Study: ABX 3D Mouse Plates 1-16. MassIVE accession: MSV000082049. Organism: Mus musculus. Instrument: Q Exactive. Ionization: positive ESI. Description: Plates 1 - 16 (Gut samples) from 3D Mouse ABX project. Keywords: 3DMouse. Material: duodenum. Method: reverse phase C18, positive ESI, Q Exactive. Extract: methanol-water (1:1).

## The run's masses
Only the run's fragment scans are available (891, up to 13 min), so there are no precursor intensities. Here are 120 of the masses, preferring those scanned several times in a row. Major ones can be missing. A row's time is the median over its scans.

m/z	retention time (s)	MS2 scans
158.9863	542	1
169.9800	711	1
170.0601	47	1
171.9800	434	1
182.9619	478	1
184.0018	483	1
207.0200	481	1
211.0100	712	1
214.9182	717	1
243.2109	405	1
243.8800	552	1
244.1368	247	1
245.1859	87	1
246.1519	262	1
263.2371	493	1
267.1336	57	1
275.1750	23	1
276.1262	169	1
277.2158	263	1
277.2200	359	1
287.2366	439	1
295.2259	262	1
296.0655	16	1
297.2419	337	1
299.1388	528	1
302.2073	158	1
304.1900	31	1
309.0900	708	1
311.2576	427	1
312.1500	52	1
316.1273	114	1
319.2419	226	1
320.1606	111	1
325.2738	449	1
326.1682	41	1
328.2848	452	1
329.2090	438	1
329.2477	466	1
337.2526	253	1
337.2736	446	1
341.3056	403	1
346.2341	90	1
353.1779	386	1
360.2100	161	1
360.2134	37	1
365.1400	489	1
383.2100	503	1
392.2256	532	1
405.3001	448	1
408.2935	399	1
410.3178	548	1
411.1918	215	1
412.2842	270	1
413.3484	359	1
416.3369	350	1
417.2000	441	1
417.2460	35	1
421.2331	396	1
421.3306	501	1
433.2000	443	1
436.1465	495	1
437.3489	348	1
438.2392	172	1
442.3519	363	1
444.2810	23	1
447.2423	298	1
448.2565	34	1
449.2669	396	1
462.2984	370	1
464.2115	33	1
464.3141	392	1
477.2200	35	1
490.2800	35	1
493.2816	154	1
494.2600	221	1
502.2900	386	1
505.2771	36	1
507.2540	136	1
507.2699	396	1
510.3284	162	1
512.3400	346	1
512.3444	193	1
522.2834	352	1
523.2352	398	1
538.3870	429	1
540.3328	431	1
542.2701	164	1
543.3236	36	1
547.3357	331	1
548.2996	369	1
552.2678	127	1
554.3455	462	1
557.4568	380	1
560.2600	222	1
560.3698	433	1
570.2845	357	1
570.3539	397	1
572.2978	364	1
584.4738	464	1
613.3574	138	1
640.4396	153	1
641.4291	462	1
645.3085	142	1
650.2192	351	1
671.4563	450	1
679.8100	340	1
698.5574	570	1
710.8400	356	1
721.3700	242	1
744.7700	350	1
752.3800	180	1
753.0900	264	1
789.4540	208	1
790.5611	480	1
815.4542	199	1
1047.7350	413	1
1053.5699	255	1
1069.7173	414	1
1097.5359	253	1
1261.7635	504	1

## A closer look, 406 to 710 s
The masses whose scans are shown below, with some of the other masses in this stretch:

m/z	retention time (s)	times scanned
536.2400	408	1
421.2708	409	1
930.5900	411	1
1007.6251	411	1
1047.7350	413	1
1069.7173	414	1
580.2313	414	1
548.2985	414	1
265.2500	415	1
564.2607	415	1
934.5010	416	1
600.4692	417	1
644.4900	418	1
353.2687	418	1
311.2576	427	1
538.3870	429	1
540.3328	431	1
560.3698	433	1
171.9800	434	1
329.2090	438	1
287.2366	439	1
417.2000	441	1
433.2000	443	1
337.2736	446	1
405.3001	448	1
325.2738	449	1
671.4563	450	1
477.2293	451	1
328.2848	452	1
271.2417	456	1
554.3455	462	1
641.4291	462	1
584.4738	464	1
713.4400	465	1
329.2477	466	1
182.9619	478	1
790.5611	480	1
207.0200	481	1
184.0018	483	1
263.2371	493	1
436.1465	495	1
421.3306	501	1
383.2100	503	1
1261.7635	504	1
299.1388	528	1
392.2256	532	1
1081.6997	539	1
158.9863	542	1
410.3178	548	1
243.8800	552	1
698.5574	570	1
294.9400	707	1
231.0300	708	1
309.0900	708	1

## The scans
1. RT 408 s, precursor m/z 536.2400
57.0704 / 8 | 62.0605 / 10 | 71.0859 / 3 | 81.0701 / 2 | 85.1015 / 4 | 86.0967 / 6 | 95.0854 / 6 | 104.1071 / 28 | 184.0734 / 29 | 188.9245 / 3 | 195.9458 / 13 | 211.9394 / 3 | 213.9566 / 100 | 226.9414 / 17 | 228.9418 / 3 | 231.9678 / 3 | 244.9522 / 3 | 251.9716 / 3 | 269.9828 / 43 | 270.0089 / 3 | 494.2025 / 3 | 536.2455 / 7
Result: Low-mass fragments fit 104.1071 C5H14NO+, 95.0854 C7H11+, 86.0967 C5H12N+, 62.0605 C2H8NO+, 57.0704 C4H9+. Commonly read as 104.1071 (choline), though other structures fit.

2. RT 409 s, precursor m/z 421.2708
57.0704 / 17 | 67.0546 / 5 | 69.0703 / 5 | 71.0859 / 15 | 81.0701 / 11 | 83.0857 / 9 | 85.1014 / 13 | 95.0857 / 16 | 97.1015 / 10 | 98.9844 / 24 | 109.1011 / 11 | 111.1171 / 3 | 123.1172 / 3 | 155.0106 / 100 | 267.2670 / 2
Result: Ion formula probably C21H42O6P+. Class: Glycerophospholipids.
Structure candidates for C21H41O6P [M+H]+, most likely first: CPA(18:0/0:0), CCCCCCCCCCCCCCCCCC(=O)OCC1COP(=O)(O)O1 (41%) | none of these (59%)

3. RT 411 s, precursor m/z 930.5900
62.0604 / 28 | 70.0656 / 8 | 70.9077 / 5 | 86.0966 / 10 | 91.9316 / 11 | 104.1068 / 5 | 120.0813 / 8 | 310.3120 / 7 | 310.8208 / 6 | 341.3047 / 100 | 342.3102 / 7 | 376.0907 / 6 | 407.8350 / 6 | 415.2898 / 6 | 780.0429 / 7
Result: Low-mass fragments fit 120.0813 C8H10N+, 104.1068 C5H14NO+, 86.0966 C5H12N+, 70.0656 C4H8N+, 62.0604 C2H8NO+.

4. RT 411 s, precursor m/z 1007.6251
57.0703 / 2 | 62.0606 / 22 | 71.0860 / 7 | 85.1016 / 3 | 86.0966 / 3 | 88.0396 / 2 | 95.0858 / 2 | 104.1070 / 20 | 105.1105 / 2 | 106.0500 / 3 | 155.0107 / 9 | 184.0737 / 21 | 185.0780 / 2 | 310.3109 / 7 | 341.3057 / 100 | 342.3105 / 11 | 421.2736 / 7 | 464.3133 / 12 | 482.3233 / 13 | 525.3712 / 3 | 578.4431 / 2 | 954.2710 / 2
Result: Low-mass fragments fit 104.1070 C5H14NO+, 71.0860 C5H11+, 62.0606 C2H8NO+. Commonly read as 104.1070 (choline), though other structures fit.

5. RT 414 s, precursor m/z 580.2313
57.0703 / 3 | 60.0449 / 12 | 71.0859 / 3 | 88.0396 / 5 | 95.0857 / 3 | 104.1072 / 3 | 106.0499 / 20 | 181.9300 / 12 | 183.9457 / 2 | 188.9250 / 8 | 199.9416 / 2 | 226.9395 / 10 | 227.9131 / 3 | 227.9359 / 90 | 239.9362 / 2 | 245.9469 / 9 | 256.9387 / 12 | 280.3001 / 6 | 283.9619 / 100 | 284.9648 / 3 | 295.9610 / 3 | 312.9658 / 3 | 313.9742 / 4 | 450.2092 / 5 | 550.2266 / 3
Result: Low-mass fragments fit 106.0499 C3H8NO3+, 88.0396 C3H6NO2+, 60.0449 C2H6NO+.

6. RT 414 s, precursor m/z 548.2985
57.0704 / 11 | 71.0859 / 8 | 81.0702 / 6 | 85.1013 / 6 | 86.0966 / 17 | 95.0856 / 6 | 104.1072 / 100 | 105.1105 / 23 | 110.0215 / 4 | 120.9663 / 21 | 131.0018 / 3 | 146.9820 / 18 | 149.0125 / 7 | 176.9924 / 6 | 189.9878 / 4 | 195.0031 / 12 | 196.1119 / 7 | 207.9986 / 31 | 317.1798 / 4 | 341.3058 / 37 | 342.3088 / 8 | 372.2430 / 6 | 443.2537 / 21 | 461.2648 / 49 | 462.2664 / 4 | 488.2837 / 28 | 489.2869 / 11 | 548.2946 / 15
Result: Assigned ions: 341.3058 C21H41O3+, 207.9986 C3H8NNaO6P+, 104.1072 C5H14NO+. Tentatively the lipid LPS 18:0 (C24H48NO9P, [M+Na]+).

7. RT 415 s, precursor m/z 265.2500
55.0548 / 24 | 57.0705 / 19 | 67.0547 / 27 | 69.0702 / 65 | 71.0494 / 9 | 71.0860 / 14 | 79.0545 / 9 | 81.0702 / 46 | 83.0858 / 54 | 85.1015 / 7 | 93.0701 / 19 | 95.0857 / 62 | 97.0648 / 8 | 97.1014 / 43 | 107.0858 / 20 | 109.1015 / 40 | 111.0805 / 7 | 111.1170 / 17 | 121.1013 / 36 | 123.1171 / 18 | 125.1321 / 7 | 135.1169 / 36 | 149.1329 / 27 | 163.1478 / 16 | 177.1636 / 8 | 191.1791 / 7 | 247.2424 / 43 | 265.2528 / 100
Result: Low-mass fragments fit 85.1015 C6H13+, 71.0860 C5H11+, 57.0705 C4H9+, 55.0548 C4H7+. Formula candidates: C16H34NaO+, score 0.22.

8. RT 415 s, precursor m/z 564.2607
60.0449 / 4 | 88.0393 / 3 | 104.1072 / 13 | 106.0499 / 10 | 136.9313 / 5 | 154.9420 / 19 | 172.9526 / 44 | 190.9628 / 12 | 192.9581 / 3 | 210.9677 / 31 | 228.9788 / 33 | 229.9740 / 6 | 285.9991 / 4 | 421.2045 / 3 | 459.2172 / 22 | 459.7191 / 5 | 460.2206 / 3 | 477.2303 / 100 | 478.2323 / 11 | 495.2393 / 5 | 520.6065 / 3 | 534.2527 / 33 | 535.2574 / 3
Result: Precursor loses CH2O to 534.2527. Low-mass fragments fit 106.0499 C3H8NO3+, 104.1072 C5H14NO+.

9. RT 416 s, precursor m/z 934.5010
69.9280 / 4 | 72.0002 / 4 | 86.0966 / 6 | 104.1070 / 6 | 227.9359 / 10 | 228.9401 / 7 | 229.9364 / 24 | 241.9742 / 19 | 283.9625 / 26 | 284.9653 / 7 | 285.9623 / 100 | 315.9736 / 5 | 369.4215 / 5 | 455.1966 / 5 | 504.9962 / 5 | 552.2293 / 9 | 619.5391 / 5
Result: Low-mass fragments fit 104.1070 C5H14NO+, 86.0966 C5H12N+.

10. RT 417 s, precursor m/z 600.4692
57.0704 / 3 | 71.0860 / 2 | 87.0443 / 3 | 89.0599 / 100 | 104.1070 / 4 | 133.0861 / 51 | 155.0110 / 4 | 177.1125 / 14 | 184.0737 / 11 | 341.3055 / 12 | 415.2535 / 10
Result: Fragments: 133.0861 C6H13O3+, 89.0599 C4H9O2+. Likely Polidocanol, CCCCCCCCCCCCOCCOCCOCCOCCOCCOCCOCCOCCOCCO or a close isomer (C30H62O10, [M+NH4]+).

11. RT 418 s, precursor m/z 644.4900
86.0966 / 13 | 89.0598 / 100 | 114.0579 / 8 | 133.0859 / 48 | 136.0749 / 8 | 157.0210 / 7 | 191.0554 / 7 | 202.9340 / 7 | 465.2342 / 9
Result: Low-mass fragments fit 133.0859 C6H13O3+, 89.0598 C4H9O2+, 86.0966 C5H12N+. Commonly read as 133.0859 (polyethylene glycol unit), 89.0598 (polyethylene glycol unit), though other structures fit.

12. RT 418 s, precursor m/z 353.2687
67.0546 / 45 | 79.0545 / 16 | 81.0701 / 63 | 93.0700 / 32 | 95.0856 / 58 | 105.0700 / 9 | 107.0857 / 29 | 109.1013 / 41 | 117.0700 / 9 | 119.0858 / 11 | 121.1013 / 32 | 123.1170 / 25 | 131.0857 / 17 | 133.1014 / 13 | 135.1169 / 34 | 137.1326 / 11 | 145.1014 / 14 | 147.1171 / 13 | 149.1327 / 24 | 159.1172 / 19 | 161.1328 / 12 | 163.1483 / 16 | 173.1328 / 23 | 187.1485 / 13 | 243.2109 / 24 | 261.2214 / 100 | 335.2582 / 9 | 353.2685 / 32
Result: Peaks explained: 261.2214 C18H29O+, 135.1169 C10H15+, 109.1013 C8H13+, 95.0856 C7H11+, 81.0701 C6H9+, 67.0546 C5H7+. Tentatively the lipid MG 18:3 (C21H36O4, [M+H]+).

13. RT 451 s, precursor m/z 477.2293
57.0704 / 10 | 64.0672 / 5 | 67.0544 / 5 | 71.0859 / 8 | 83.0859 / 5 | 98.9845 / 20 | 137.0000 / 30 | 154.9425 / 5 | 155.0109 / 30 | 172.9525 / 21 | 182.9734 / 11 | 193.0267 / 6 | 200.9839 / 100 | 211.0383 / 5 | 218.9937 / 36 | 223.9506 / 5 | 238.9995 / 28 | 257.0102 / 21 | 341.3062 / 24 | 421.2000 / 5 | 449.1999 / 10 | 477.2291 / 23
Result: Low-mass fragments fit 71.0859 C5H11+, 57.0704 C4H9+.

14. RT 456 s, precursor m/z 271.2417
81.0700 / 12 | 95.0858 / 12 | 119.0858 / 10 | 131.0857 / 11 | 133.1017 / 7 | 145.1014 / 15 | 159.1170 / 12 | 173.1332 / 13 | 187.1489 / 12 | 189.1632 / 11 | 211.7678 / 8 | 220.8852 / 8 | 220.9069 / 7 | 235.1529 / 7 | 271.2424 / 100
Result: Fragment formulas: 173.1332 C13H17+, 145.1014 C11H13+. Tentatively the lipid FA 20:3 (C20H34O2, [M+H-2H2O]+).

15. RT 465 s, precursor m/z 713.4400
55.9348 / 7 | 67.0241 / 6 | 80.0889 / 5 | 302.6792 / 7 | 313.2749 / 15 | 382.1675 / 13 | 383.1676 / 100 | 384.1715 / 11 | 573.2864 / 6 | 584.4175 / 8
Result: Formula candidates: C37H65N2O9S+, score 0.19.

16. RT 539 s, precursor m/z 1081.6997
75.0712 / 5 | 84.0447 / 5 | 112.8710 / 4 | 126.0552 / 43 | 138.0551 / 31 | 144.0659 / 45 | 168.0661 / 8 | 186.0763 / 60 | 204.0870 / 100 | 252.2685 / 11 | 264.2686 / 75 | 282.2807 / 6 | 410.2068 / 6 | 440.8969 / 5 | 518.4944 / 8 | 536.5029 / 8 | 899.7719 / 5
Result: C54H101N2O19+; most likely C54H100N2O19 as [M+H]+. No structure assigned. Class: Sphingolipids.
Structure candidates for C54H100N2O19 [M+H]+, most likely first: CCCCCCCCCCCCCC=CC(O)C(COC1OC(CO)C(OC2OC(CO)C(OC3OC(CO)C(O)C(O)C3NC(C)=O)C(O)C2O)C(O)C1O)NC(=O)C(O)CCCCCCCCCCCCCC (in silico) (9%) | GA2 t18:0/16:1, CCCCCCC=CCCCCCCCC(=O)NC(COC1OC(CO)C(OC2OC(CO)C(OC3OC(CO)C(O)C(O)C3NC(C)=O)C(O)C2O)C(O)C1O)C(O)C(O)CCCCCCCCCCCCCC (5%) | none of these (86%)

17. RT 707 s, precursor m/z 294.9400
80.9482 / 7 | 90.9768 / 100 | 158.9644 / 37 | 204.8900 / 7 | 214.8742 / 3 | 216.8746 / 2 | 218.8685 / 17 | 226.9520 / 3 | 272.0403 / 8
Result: Likely salt cluster ion.

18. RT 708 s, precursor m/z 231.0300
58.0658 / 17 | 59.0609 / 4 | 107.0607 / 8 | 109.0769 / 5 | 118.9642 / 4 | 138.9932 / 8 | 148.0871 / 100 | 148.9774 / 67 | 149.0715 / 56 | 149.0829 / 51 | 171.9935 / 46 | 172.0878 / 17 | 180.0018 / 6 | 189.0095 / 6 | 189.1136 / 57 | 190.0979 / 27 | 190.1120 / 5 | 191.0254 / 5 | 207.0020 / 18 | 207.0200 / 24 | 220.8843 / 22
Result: Not annotated.

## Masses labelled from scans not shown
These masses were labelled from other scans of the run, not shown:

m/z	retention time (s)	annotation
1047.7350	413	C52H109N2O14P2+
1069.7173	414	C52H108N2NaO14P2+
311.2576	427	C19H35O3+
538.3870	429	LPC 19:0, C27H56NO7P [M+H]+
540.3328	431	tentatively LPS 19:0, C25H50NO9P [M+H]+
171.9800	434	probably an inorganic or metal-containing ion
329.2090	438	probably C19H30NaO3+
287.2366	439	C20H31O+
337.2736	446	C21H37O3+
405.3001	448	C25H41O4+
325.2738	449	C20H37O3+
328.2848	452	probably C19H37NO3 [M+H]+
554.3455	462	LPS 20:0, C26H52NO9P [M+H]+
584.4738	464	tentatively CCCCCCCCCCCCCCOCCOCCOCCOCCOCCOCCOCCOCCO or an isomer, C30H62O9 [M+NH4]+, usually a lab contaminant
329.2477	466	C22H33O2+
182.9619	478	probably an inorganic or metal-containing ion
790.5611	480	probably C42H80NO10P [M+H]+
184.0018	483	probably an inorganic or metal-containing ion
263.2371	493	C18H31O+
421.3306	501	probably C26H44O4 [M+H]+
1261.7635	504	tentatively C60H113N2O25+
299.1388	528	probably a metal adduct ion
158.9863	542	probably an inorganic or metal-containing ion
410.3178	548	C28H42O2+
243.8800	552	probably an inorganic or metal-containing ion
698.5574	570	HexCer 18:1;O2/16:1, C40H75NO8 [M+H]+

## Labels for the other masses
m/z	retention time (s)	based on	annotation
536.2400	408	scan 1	no label
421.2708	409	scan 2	tentatively C21H42O6P+
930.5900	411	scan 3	no label
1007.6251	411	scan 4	no label
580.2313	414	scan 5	no label
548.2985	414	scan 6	tentatively LPS 18:0, C24H48NO9P [M+Na]+
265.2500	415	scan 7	no label
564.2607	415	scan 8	no label
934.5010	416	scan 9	no label
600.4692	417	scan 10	likely Polidocanol or an isomer, C30H62O10 [M+NH4]+, usually a lab contaminant
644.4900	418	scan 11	no label
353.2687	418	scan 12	tentatively MG 18:3, C21H36O4 [M+H]+
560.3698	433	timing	probably [M+Na]+ of the molecule that gives 538.3870 (LPC 19:0)
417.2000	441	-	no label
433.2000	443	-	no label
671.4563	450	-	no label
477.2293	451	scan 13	no label
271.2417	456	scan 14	tentatively FA 20:3, C20H34O2 [M+H-2H2O]+
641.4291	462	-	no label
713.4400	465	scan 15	no label
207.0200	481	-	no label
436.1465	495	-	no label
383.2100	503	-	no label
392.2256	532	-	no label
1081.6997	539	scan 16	probably C54H100N2O19 [M+H]+
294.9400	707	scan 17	probably a salt cluster ion
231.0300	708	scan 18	no label
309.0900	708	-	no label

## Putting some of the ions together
- At 429 s, 2 masses probably come from one molecule, LPC 19:0 (C27H56NO7P): 538.3870 [M+H]+ and 560.3698 [M+Na]+.